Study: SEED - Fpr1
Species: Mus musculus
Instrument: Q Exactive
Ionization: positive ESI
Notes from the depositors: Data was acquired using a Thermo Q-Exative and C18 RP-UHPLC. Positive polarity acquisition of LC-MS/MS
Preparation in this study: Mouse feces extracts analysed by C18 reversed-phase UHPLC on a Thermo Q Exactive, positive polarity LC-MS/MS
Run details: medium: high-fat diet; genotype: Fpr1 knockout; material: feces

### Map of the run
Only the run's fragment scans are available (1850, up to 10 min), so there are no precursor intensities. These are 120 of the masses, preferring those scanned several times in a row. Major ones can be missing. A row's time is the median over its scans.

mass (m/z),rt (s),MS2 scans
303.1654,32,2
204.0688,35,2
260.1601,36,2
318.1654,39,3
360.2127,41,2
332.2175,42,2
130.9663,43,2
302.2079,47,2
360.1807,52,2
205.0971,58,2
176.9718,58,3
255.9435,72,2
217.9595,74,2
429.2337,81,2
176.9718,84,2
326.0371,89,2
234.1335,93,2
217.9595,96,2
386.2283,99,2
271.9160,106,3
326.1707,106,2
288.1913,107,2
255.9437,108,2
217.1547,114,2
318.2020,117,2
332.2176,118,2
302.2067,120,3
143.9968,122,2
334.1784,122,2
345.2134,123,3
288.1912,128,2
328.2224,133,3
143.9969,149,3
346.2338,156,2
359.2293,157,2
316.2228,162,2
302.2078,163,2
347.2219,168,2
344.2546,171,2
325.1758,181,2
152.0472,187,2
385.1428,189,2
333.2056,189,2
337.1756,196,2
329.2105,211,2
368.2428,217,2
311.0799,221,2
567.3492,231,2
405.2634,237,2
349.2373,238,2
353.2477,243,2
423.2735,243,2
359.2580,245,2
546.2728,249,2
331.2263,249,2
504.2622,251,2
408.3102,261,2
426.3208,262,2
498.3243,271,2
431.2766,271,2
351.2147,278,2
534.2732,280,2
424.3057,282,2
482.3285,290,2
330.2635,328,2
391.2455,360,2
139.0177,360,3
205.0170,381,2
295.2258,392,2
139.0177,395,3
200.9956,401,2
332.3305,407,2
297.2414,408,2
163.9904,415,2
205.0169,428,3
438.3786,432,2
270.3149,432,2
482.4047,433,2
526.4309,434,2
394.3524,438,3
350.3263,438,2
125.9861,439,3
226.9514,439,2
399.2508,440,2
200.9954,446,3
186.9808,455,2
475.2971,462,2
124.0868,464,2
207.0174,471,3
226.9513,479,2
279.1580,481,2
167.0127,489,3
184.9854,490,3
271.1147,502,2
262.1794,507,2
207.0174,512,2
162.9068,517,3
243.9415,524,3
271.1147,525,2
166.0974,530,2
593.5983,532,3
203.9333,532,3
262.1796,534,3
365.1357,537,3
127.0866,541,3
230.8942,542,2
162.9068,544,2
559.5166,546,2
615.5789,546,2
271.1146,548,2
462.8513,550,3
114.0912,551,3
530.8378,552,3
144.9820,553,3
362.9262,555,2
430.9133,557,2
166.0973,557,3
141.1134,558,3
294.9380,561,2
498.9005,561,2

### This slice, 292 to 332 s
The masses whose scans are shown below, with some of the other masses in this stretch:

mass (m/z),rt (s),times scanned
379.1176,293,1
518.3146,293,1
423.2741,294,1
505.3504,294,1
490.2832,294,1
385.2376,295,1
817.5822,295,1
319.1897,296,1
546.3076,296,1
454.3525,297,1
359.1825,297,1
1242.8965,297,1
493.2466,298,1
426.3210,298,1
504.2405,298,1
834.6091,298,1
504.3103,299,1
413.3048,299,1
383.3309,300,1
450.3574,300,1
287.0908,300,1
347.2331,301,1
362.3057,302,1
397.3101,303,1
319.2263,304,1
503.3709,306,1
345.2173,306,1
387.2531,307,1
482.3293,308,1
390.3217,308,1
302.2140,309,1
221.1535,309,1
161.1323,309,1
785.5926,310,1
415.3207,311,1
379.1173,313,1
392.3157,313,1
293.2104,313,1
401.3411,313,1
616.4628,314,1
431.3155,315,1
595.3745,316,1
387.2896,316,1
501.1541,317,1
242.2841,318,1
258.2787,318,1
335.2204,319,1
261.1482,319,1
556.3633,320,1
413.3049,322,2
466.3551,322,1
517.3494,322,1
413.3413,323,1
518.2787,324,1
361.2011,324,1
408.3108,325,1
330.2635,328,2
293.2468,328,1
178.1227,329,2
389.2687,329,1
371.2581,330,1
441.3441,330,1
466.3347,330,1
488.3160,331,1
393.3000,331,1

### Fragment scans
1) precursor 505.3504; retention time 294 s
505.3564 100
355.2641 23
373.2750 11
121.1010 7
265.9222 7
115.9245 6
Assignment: Small ions: 121.1010 C9H13+. Formula candidates: C30H49O6+, score 0.20. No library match.

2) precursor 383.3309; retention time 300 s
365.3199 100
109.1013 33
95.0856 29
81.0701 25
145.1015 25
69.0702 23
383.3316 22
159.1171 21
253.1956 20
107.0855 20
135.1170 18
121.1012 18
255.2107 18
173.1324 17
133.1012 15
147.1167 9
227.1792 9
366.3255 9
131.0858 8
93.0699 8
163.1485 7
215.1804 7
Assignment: Composition C27H43O+; not identified further. Confidence 1.00. Likely class: Steroids and steroid derivatives.
Assigned peaks: 69.0702: C5H9+; 81.0701: C6H9+; 93.0699: C7H9+; 95.0856: C7H11+; 107.0855: C8H11+; 109.1013: C8H13+; 121.1012: C9H13+; 131.0858: C10H11+; 133.1012: C10H13+; 135.1170: C10H15+; 145.1015: C11H13+; 147.1167: C11H15+; 159.1171: C12H15+; 163.1485: C12H19+; 173.1324: C13H17+; 215.1804: C16H23+; 227.1792: C17H23+; 253.1956: C19H25+; 255.2107: C19H27+; 365.3199: C27H41+; 383.3316: C27H43O+ (precursor)

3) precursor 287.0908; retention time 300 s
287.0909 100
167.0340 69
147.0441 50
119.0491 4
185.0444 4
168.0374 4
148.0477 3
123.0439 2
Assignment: [M+H]+ of Sakuranetin (C16H14O5); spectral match. COc1cc(O)c2c(c1)OC(c1ccc(O)cc1)CC2=O. (Phenylpropanoids and polyketides > Flavonoids).
Assigned peaks: 119.0491: C8H7O+; 123.0439: C7H7O2+; 147.0441: C9H7O2+; 167.0340: C8H7O4+; 287.0909: C16H15O5+ (precursor)

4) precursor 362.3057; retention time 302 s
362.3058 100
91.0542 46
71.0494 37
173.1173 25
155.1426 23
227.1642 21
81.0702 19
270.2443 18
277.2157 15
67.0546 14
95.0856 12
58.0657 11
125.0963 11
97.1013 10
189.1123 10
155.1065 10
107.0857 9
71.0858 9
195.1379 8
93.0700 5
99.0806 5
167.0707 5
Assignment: C23H40NO2+; most likely C23H40NO2 as [M]+. No structure assigned. Confidence 0.93.
Assigned peaks: 58.0657: C3H8N+; 67.0546: C5H7+; 71.0494: C4H7O+; 71.0858: C5H11+; 81.0702: C6H9+; 91.0542: C7H7+; 93.0700: C7H9+; 95.0856: C7H11+; 97.1013: C7H13+; 99.0806: C6H11O+; 107.0857: C8H11+; 125.0963: C8H13O+; 155.1065: C9H15O2+; 155.1426: C10H19O+; 195.1379: C12H19O2+; 270.2443: C16H32NO2+; 277.2157: C18H29O2+; 362.3058: C23H40NO2+ (precursor)
Candidates for C23H40NO2 [M]+, with the chance of each: C[N+](C)(CCCCCCCCCCCCCC(=O)O)Cc1ccccc1, p=0.49; not listed, p=0.51

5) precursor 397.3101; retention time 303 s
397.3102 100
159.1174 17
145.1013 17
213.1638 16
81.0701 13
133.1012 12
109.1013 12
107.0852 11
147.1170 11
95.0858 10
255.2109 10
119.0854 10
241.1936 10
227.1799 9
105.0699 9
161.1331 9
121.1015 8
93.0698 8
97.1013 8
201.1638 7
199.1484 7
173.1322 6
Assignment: Composition C27H41O2+; not identified further. Confidence 1.00. Likely class: Steroids and steroid derivatives.
Assigned peaks: 81.0701: C6H9+; 93.0698: C7H9+; 95.0858: C7H11+; 97.1013: C7H13+; 105.0699: C8H9+; 107.0852: C8H11+; 109.1013: C8H13+; 119.0854: C9H11+; 121.1015: C9H13+; 133.1012: C10H13+; 145.1013: C11H13+; 147.1170: C11H15+; 159.1174: C12H15+; 161.1331: C12H17+; 173.1322: C13H17+; 199.1484: C15H19+; 201.1638: C15H21+; 213.1638: C16H21+; 227.1799: C17H23+; 255.2109: C19H27+; 397.3102: C27H41O2+ (precursor)

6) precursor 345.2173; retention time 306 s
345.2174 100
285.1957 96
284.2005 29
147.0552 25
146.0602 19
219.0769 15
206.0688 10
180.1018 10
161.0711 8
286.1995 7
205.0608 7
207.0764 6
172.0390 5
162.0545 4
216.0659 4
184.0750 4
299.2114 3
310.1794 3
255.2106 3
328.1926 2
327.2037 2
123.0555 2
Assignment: C20H29N2O3+; most likely C20H28N2O3 as [M+H]+. No structure assigned. Confidence 0.86.
Assigned peaks: 146.0602: C9H8NO+; 147.0552: C8H7N2O+; 161.0711: C9H9N2O+; 162.0545: C9H8NO2+; 172.0390: C10H6NO2+; 180.1018: C10H14NO2+; 205.0608: C10H9N2O3+; 206.0688: C10H10N2O3+•; 207.0764: C10H11N2O3+; 216.0659: C12H10NO3+; 219.0769: C11H11N2O3+; 284.2005: C19H26NO+; 285.1957: C18H25N2O+; 345.2174: C20H29N2O3+ (precursor)

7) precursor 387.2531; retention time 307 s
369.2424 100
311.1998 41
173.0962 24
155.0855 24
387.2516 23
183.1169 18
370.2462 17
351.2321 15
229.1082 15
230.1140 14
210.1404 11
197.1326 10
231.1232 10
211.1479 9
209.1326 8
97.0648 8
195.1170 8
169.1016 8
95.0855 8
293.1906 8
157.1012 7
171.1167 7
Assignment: Composition C24H35O4+; not identified further. Confidence 1.00. Likely class: Steroids and steroid derivatives.
Assigned peaks: 95.0855: C7H11+; 97.0648: C6H9O+; 155.0855: C12H11+; 157.1012: C12H13+; 169.1016: C13H13+; 171.1167: C13H15+; 173.0962: C12H13O+; 183.1169: C14H15+; 195.1170: C15H15+; 197.1326: C15H17+; 209.1326: C16H17+; 210.1404: C16H18+•; 211.1479: C16H19+; 293.1906: C21H25O+; 311.1998: C21H27O2+; 351.2321: C24H31O2+; 369.2424: C24H33O3+; 387.2516: C24H35O4+ (precursor)

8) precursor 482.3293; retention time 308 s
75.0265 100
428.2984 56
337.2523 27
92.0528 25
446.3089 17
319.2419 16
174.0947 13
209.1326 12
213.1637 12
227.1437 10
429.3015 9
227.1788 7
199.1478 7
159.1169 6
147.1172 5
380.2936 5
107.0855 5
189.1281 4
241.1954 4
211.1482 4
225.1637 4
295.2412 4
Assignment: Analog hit: Met-CA | CSCCC(NC(=O)CCC(C)C1CCC2C3C(O)CC4CC(O)CCC4(C)C3CC(O)C12C)C(=O)O | [M+H]+ | delta -58.0055 | -C2H2O2. Formula C27H47NO4S, [M+H]+. Treat the relationship as a lead only.
Assigned peaks: 75.0265: C3H7S+; 92.0528: C3H10NS+; 107.0855: C8H11+; 147.1172: C11H15+; 159.1169: C12H15+; 174.0947: C8H16NOS+; 199.1478: C15H19+; 209.1326: C16H17+; 211.1482: C16H19+; 213.1637: C16H21+; 225.1637: C17H21+; 227.1437: C16H19O+; 227.1788: C17H23+; 241.1954: C18H25+; 319.2419: C24H31+; 337.2523: C24H33O+; 380.2936: C26H38NO+; 428.2984: C27H42NOS+; 446.3089: C27H44NO2S+

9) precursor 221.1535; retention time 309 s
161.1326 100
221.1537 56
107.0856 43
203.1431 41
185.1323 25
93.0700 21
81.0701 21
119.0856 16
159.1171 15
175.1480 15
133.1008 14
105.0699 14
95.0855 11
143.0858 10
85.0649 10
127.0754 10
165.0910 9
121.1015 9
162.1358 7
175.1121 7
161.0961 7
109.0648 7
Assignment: C14H21O2+; most likely C14H20O2 as [M+H]+. No structure assigned. Confidence 0.86.
Assigned peaks: 81.0701: C6H9+; 85.0649: C5H9O+; 93.0700: C7H9+; 95.0855: C7H11+; 105.0699: C8H9+; 107.0856: C8H11+; 109.0648: C7H9O+; 119.0856: C9H11+; 121.1015: C9H13+; 127.0754: C7H11O2+; 133.1008: C10H13+; 143.0858: C11H11+; 159.1171: C12H15+; 161.0961: C11H13O+; 161.1326: C12H17+; 165.0910: C10H13O2+; 175.1121: C12H15O+; 175.1480: C13H19+; 185.1323: C14H17+; 203.1431: C14H19O+; 221.1537: C14H21O2+ (precursor)

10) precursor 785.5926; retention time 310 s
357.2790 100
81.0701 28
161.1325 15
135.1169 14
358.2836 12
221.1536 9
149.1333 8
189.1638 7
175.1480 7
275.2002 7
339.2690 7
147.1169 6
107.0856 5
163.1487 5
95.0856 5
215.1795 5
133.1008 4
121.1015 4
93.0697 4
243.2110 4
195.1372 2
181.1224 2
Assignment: Composition C48H81O8+; not identified further. Confidence 1.00. Likely class: Steroids and steroid derivatives.
Assigned peaks: 81.0701: C6H9+; 95.0856: C7H11+; 107.0856: C8H11+; 121.1015: C9H13+; 133.1008: C10H13+; 135.1169: C10H15+; 147.1169: C11H15+; 149.1333: C11H17+; 161.1325: C12H17+; 163.1487: C12H19+; 175.1480: C13H19+; 189.1638: C14H21+; 215.1795: C16H23+; 221.1536: C14H21O2+; 275.2002: C18H27O2+; 339.2690: C24H35O+; 357.2790: C24H37O2+

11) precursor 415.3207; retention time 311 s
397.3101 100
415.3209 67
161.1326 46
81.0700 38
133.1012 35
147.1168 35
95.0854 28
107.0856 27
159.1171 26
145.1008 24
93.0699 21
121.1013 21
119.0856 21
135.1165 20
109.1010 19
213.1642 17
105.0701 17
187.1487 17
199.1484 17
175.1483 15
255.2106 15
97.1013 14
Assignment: Composition C27H43O3+; not identified further. Confidence 1.00. Likely class: Steroids and steroid derivatives.
Assigned peaks: 81.0700: C6H9+; 93.0699: C7H9+; 95.0854: C7H11+; 97.1013: C7H13+; 105.0701: C8H9+; 107.0856: C8H11+; 109.1010: C8H13+; 119.0856: C9H11+; 121.1013: C9H13+; 133.1012: C10H13+; 135.1165: C10H15+; 145.1008: C11H13+; 147.1168: C11H15+; 159.1171: C12H15+; 161.1326: C12H17+; 175.1483: C13H19+; 187.1487: C14H19+; 199.1484: C15H19+; 213.1642: C16H21+; 255.2106: C19H27+; 397.3101: C27H41O2+; 415.3209: C27H43O3+ (precursor)

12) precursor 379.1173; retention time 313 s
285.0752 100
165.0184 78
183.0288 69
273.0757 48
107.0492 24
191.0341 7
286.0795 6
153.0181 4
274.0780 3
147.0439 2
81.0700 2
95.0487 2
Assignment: C22H19O6+; most likely C22H18O6 as [M+H]+. No structure assigned. Confidence 1.00. Likely class: Diarylheptanoids.
Assigned peaks: 107.0492: C7H7O+; 165.0184: C8H5O4+; 183.0288: C8H7O5+; 191.0341: C10H7O4+; 273.0757: C15H13O5+; 285.0752: C16H13O5+
Candidates for C22H18O6 [M+H]+, with the chance of each: Phelligrin A, O=C1CC(c2ccc(O)cc2)Oc2cc(O)c(Cc3ccccc3O)c(O)c21, p=0.13; O=C1CC(c2ccc(O)cc2)Oc2c(Cc3ccccc3O)c(O)cc(O)c21 (in silico), p=0.04; not listed, p=0.83

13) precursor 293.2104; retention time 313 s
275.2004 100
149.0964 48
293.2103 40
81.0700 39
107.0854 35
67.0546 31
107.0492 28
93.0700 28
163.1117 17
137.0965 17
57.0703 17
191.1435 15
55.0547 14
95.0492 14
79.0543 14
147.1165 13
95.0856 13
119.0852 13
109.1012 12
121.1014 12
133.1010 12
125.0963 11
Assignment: Composition C18H29O3+; not identified further. Confidence 1.00.
Assigned peaks: 55.0547: C4H7+; 57.0703: C4H9+; 67.0546: C5H7+; 79.0543: C6H7+; 81.0700: C6H9+; 93.0700: C7H9+; 95.0492: C6H7O+; 95.0856: C7H11+; 107.0492: C7H7O+; 107.0854: C8H11+; 109.1012: C8H13+; 119.0852: C9H11+; 121.1014: C9H13+; 125.0963: C8H13O+; 133.1010: C10H13+; 137.0965: C9H13O+; 147.1165: C11H15+; 149.0964: C10H13O+; 163.1117: C11H15O+; 191.1435: C13H19O+; 275.2004: C18H27O2+; 293.2103: C18H29O3+ (precursor)

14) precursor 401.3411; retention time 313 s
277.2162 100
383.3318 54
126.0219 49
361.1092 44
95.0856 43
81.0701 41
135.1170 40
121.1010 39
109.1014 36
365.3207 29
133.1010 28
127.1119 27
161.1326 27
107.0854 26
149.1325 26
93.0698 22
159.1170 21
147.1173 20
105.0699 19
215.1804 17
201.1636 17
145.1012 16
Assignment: Composition C27H45O2+; not identified further. Confidence 1.00.
Assigned peaks: 81.0701: C6H9+; 93.0698: C7H9+; 95.0856: C7H11+; 105.0699: C8H9+; 107.0854: C8H11+; 109.1014: C8H13+; 121.1010: C9H13+; 127.1119: C8H15O+; 133.1010: C10H13+; 135.1170: C10H15+; 145.1012: C11H13+; 147.1173: C11H15+; 149.1325: C11H17+; 159.1170: C12H15+; 161.1326: C12H17+; 201.1636: C15H21+; 215.1804: C16H23+; 277.2162: C18H29O2+; 365.3207: C27H41+; 383.3318: C27H43O+

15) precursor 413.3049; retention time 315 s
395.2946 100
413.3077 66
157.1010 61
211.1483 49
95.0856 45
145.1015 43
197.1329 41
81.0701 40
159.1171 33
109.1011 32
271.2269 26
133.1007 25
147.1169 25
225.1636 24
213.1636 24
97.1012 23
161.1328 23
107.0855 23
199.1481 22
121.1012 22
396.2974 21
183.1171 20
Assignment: Level 3: related to the [M+H-2H2O]+ ion of trihydroxycholestanoic acid, CC(CCCC(C)C1CCC2C3C(O)CC4CC(O)CCC4(C)C3CC(O)C12C)C(=O)O, with -H2 (-2.0157 Da). That gives C27H41O3+. The scaffold is a hypothesis.
Assigned peaks: 95.0856: C7H11+; 107.0855: C8H11+; 109.1011: C8H13+; 121.1012: C9H13+; 133.1007: C10H13+; 145.1015: C11H13+; 147.1169: C11H15+; 157.1010: C12H13+; 159.1171: C12H15+; 161.1328: C12H17+; 183.1171: C14H15+; 197.1329: C15H17+; 199.1481: C15H19+; 211.1483: C16H19+; 213.1636: C16H21+; 225.1636: C17H21+; 395.2946: C27H39O2+; 413.3077: C27H41O3+ (precursor)

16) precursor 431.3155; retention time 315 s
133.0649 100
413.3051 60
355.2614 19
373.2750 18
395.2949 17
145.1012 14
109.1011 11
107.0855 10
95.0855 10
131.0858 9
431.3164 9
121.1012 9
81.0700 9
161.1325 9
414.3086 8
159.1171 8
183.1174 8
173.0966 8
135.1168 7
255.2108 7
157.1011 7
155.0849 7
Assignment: Composition C27H43O4+; not identified further. Confidence 0.99. Likely class: Steroids and steroid derivatives.
Assigned peaks: 81.0700: C6H9+; 95.0855: C7H11+; 107.0855: C8H11+; 109.1011: C8H13+; 121.1012: C9H13+; 131.0858: C10H11+; 133.0649: C9H9O+; 135.1168: C10H15+; 145.1012: C11H13+; 155.0849: C12H11+; 157.1011: C12H13+; 159.1171: C12H15+; 161.1325: C12H17+; 173.0966: C12H13O+; 183.1174: C14H15+; 255.2108: C19H27+; 355.2614: C24H35O2+; 373.2750: C24H37O3+; 395.2949: C27H39O2+; 413.3051: C27H41O3+; 431.3164: C27H43O4+ (precursor)

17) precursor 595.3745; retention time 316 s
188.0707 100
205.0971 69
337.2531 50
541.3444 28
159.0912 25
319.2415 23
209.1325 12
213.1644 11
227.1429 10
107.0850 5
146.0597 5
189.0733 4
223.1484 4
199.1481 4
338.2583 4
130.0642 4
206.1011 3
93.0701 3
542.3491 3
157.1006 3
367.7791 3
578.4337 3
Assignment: Trp-CA, C35H50N2O6, [M+H]+, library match (level 2). SMILES C12CCC(C(C)CCC(=O)NC(Cc3c[nH]c4ccccc34)C(=O)O)C1(C)C(O)CC1C2C(O)CC2CC(O)CCC21C Could also be Trp-bMCA (CC(CCC(=O)NC(Cc1c[nH]c2ccccc12)C(=O)O)C1CCC2C3C(O)C(O)C4CC(O)CCC4(C)C3CCC12C).
Assigned peaks: 107.0850: C8H11+; 130.0642: C9H8N+; 146.0597: C9H8NO+; 157.1006: C12H13+; 159.0912: C10H11N2+; 188.0707: C11H10NO2+; 199.1481: C15H19+; 205.0971: C11H13N2O2+; 209.1325: C16H17+; 213.1644: C16H21+; 223.1484: C17H19+; 227.1429: C16H19O+; 319.2415: C24H31+; 337.2531: C24H33O+; 541.3444: C35H45N2O3+

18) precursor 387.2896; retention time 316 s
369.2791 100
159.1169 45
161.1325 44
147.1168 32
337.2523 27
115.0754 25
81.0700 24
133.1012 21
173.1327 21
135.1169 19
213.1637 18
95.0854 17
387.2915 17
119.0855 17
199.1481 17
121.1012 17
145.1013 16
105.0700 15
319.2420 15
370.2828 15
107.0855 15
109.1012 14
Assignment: Composition C25H39O3+; not identified further. Confidence 1.00. Likely class: Steroids and steroid derivatives.
Assigned peaks: 81.0700: C6H9+; 95.0854: C7H11+; 105.0700: C8H9+; 107.0855: C8H11+; 109.1012: C8H13+; 115.0754: C6H11O2+; 119.0855: C9H11+; 121.1012: C9H13+; 133.1012: C10H13+; 135.1169: C10H15+; 145.1013: C11H13+; 147.1168: C11H15+; 159.1169: C12H15+; 161.1325: C12H17+; 173.1327: C13H17+; 199.1481: C15H19+; 213.1637: C16H21+; 319.2420: C24H31+; 337.2523: C24H33O+; 369.2791: C25H37O2+; 387.2915: C25H39O3+ (precursor)

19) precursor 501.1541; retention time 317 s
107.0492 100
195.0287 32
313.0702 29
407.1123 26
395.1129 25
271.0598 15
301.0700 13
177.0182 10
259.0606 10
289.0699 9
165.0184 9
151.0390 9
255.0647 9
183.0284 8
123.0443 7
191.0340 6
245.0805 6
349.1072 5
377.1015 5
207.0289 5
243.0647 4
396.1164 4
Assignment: C29H25O8+; most likely C29H24O8 as [M+H]+. No structure assigned. Confidence 0.97. Likely class: Diarylheptanoids.
Assigned peaks: 107.0492: C7H7O+; 123.0443: C7H7O2+; 151.0390: C8H7O3+; 165.0184: C8H5O4+; 177.0182: C9H5O4+; 183.0284: C8H7O5+; 191.0340: C10H7O4+; 195.0287: C9H7O5+; 207.0289: C10H7O5+; 243.0647: C14H11O4+; 245.0805: C14H13O4+; 255.0647: C15H11O4+; 259.0606: C14H11O5+; 271.0598: C15H11O5+; 289.0699: C15H13O6+; 301.0700: C16H13O6+; 313.0702: C17H13O6+; 349.1072: C21H17O5+; 377.1015: C22H17O6+; 395.1129: C22H19O7+; 407.1123: C23H19O7+
Candidates for C29H24O8 [M+H]+, with the chance of each: gericudranin D, O=C1c2c(O)c(Cc3ccc(O)cc3)c(O)c(Cc3ccc(O)cc3)c2OC(c2ccc(O)cc2)C1O, p=0.14; not listed, p=0.86

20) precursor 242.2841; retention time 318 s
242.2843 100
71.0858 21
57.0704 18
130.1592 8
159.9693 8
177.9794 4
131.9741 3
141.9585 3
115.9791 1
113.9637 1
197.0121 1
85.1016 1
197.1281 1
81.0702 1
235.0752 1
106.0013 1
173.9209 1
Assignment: Composition C16H36N+; not identified further. Confidence 1.00. Likely class: Organonitrogen compounds.
Assigned peaks: 57.0704: C4H9+; 71.0858: C5H11+; 130.1592: C8H20N+; 242.2843: C16H36N+ (precursor)

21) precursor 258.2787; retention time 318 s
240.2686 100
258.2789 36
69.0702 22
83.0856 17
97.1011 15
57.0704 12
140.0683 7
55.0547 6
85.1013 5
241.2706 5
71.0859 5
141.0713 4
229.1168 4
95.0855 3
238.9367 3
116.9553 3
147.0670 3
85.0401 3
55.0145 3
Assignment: C16H36NO+; most likely C16H35NO as [M+H]+. No structure assigned. Confidence 0.97.
Assigned peaks: 55.0547: C4H7+; 57.0704: C4H9+; 69.0702: C5H9+; 71.0859: C5H11+; 83.0856: C6H11+; 85.1013: C6H13+; 97.1011: C7H13+; 240.2686: C16H34N+; 258.2789: C16H36NO+ (precursor)
Candidates for C16H35NO [M+H]+, with the chance of each: 1-aminohexadecan-2-ol, CCCCCCCCCCCCCCC(O)CN, p=0.22; CCCCCCCCCCCCC(O)CCCN (in silico), p=0.03; not listed, p=0.75

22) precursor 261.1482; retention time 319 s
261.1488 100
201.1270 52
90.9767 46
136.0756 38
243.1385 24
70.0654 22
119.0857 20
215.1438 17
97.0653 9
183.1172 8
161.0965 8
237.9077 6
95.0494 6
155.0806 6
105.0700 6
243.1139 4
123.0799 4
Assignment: Precursor loses H2O to 243.1385, CH2O2 to 215.1438, C2H4O2 to 201.1270. Small ions: 119.0857 C9H11+, 105.0700 C8H9+, 97.0653 C6H9O+, 95.0494 C6H7O+, 70.0654 C4H8N+. Often a marker: 70.0654 (proline immonium); isomers are possible. No formula scored well. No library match.

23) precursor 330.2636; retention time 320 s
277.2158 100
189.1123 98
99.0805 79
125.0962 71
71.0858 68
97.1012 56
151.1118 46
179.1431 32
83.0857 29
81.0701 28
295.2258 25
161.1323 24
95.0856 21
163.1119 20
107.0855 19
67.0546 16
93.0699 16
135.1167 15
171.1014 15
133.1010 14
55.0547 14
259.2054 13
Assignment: Composition C18H36NO4+; not identified further. Confidence 1.00. Likely class: Fatty Acyls.
Assigned peaks: 55.0547: C4H7+; 67.0546: C5H7+; 71.0858: C5H11+; 81.0701: C6H9+; 83.0857: C6H11+; 93.0699: C7H9+; 95.0856: C7H11+; 97.1012: C7H13+; 99.0805: C6H11O+; 107.0855: C8H11+; 125.0962: C8H13O+; 133.1010: C10H13+; 135.1167: C10H15+; 151.1118: C10H15O+; 161.1323: C12H17+; 163.1119: C11H15O+; 171.1014: C9H15O3+; 179.1431: C12H19O+; 189.1123: C9H17O4+; 259.2054: C18H27O+; 277.2158: C18H29O2+; 295.2258: C18H31O3+

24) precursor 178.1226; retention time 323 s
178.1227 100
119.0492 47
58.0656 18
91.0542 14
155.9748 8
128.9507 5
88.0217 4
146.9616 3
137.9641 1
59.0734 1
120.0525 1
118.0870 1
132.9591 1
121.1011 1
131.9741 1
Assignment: Composition C11H16NO+; not identified further. Confidence 1.00.
Assigned peaks: 58.0656: C3H8N+; 91.0542: C7H7+; 119.0492: C8H7O+; 178.1227: C11H16NO+ (precursor)
Candidates for C11H16NO [M]+, with the chance of each: (3-formylphenyl)methyl-trimethylazanium, C[N+](C)(C)Cc1cccc(C=O)c1, p=0.34; (2-formylphenyl)methyl-trimethylazanium, C[N+](C)(C)Cc1ccccc1C=O, p=0.27; trimethyl(phenacyl)azanium, C[N+](C)(C)CC(=O)c1ccccc1, p=0.16; (4-formylphenyl)methyl-trimethylazanium, C[N+](C)(C)Cc1ccc(C=O)cc1, p=0.04; not listed, p=0.19

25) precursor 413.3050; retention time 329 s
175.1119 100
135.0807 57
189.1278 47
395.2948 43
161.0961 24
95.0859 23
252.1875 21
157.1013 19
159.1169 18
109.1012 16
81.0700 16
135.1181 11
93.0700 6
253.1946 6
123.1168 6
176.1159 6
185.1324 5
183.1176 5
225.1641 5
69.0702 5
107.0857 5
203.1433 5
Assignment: Composition C27H41O3+; not identified further. Confidence 1.00. Likely class: Steroids and steroid derivatives. May be an in-source fragment.
Assigned peaks: 69.0702: C5H9+; 81.0700: C6H9+; 93.0700: C7H9+; 95.0859: C7H11+; 107.0857: C8H11+; 109.1012: C8H13+; 123.1168: C9H15+; 135.0807: C9H11O+; 157.1013: C12H13+; 159.1169: C12H15+; 161.0961: C11H13O+; 175.1119: C12H15O+; 183.1176: C14H15+; 185.1324: C14H17+; 189.1278: C13H17O+; 203.1433: C14H19O+; 225.1641: C17H21+; 252.1875: C19H24+•; 253.1946: C19H25+; 395.2948: C27H39O2+

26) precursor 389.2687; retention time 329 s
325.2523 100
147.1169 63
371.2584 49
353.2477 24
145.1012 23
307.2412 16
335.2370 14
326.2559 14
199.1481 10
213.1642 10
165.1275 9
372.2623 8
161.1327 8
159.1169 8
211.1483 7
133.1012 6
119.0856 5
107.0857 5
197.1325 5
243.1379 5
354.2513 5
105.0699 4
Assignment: Composition C24H37O4+; not identified further. Confidence 1.00. Likely class: Steroids and steroid derivatives.
Assigned peaks: 105.0699: C8H9+; 107.0857: C8H11+; 119.0856: C9H11+; 133.1012: C10H13+; 145.1012: C11H13+; 147.1169: C11H15+; 159.1169: C12H15+; 161.1327: C12H17+; 165.1275: C11H17O+; 197.1325: C15H17+; 199.1481: C15H19+; 211.1483: C16H19+; 213.1642: C16H21+; 243.1379: C16H19O2+; 307.2412: C23H31+; 325.2523: C23H33O+; 335.2370: C24H31O+; 353.2477: C24H33O2+; 371.2584: C24H35O3+

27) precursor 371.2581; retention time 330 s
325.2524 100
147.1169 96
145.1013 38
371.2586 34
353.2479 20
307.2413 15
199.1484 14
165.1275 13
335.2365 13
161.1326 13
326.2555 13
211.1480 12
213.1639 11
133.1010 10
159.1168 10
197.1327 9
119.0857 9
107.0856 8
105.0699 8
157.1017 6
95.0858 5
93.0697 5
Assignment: Composition C24H35O3+; not identified further. Confidence 1.00. Likely class: Steroids and steroid derivatives.
Assigned peaks: 93.0697: C7H9+; 95.0858: C7H11+; 105.0699: C8H9+; 107.0856: C8H11+; 119.0857: C9H11+; 133.1010: C10H13+; 145.1013: C11H13+; 147.1169: C11H15+; 157.1017: C12H13+; 159.1168: C12H15+; 161.1326: C12H17+; 165.1275: C11H17O+; 197.1327: C15H17+; 199.1484: C15H19+; 211.1480: C16H19+; 213.1639: C16H21+; 307.2413: C23H31+; 325.2524: C23H33O+; 335.2365: C24H31O+; 353.2479: C24H33O2+; 371.2586: C24H35O3+ (precursor)

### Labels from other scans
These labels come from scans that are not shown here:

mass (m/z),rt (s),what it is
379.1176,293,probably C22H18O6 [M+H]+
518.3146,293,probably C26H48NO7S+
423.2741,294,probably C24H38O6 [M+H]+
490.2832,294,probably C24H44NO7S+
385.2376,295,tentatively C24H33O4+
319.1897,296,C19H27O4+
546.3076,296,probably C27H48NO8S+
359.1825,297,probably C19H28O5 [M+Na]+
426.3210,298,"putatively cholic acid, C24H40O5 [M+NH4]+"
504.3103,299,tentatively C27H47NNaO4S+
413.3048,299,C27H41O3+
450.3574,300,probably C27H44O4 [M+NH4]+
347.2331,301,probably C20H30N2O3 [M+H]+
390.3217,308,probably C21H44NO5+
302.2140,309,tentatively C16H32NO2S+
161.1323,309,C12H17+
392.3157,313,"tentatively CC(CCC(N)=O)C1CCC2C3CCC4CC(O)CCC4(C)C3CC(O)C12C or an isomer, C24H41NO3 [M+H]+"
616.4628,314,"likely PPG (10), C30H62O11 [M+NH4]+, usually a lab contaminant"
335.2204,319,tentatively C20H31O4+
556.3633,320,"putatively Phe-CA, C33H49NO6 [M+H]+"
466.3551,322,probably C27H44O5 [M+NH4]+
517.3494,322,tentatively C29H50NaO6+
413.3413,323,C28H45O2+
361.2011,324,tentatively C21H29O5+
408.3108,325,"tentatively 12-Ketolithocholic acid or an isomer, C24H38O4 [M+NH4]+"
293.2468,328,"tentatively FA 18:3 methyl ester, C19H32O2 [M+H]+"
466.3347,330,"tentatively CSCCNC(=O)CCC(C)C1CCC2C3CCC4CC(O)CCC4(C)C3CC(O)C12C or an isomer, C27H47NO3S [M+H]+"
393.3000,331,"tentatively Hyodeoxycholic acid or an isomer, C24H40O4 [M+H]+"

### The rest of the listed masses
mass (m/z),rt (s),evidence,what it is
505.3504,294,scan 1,unlabelled
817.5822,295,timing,probably [2M+H]+ of the molecule that gives 426.3210 (putatively cholic acid)
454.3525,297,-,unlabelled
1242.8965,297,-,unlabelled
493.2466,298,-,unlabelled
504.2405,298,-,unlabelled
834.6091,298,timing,probably [2M+NH4]+ of the molecule that gives 426.3210 (putatively cholic acid)
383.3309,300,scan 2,C27H43O+
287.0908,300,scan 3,"putatively Sakuranetin, C16H14O5 [M+H]+"
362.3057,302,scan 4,probably C23H40NO2 [M]+
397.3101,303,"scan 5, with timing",probably [M+H-2H2O]+ of the molecule that gives 450.3574 (C27H44O4)
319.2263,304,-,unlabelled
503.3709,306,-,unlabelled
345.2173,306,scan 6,probably C20H28N2O3 [M+H]+
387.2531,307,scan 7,C24H35O4+
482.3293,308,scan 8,probably C27H47NO4S [M+H]+
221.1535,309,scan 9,probably C14H20O2 [M+H]+
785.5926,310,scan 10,C48H81O8+
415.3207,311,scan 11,C27H43O3+
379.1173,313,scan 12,probably C22H18O6 [M+H]+
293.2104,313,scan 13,C18H29O3+
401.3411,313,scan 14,C27H45O2+
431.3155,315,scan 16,C27H43O4+
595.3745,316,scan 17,"putatively Trp-CA or an isomer, C35H50N2O6 [M+H]+"
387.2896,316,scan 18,C25H39O3+
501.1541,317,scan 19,probably C29H24O8 [M+H]+
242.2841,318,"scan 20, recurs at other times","C16H36N+ (perhaps background, or a peak's tail)"
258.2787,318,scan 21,probably C16H35NO [M+H]+
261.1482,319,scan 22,unlabelled
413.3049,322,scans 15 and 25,C27H41O3+
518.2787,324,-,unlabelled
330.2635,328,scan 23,C18H36NO4+
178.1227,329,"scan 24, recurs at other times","C11H16NO+ (perhaps background, or a peak's tail)"
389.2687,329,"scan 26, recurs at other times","C24H37O4+ (perhaps background, or a peak's tail)"
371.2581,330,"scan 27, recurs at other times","C24H35O3+ (perhaps background, or a peak's tail)"
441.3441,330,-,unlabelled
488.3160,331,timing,probably [M+Na]+ of the molecule that gives 466.3347 (C27H47NO3S)

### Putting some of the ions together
- At 298 s, 3 masses probably come from one molecule, putatively cholic acid (C24H40O5): 426.3210 [M+NH4]+, 817.5822 [2M+H]+ and 834.6091 [2M+NH4]+.
- At 300 s, 2 masses probably come from one molecule, C27H44O4: 450.3574 [M+NH4]+ and 397.3101 [M+H-2H2O]+.
- At 330 s, 2 masses probably come from one molecule, tentatively CSCCNC(=O)CCC(C)C1CCC2C3CCC4CC(O)CCC4(C)C3CC(O)C12C or an isomer (C27H47NO3S): 466.3347 [M+H]+ and 488.3160 [M+Na]+.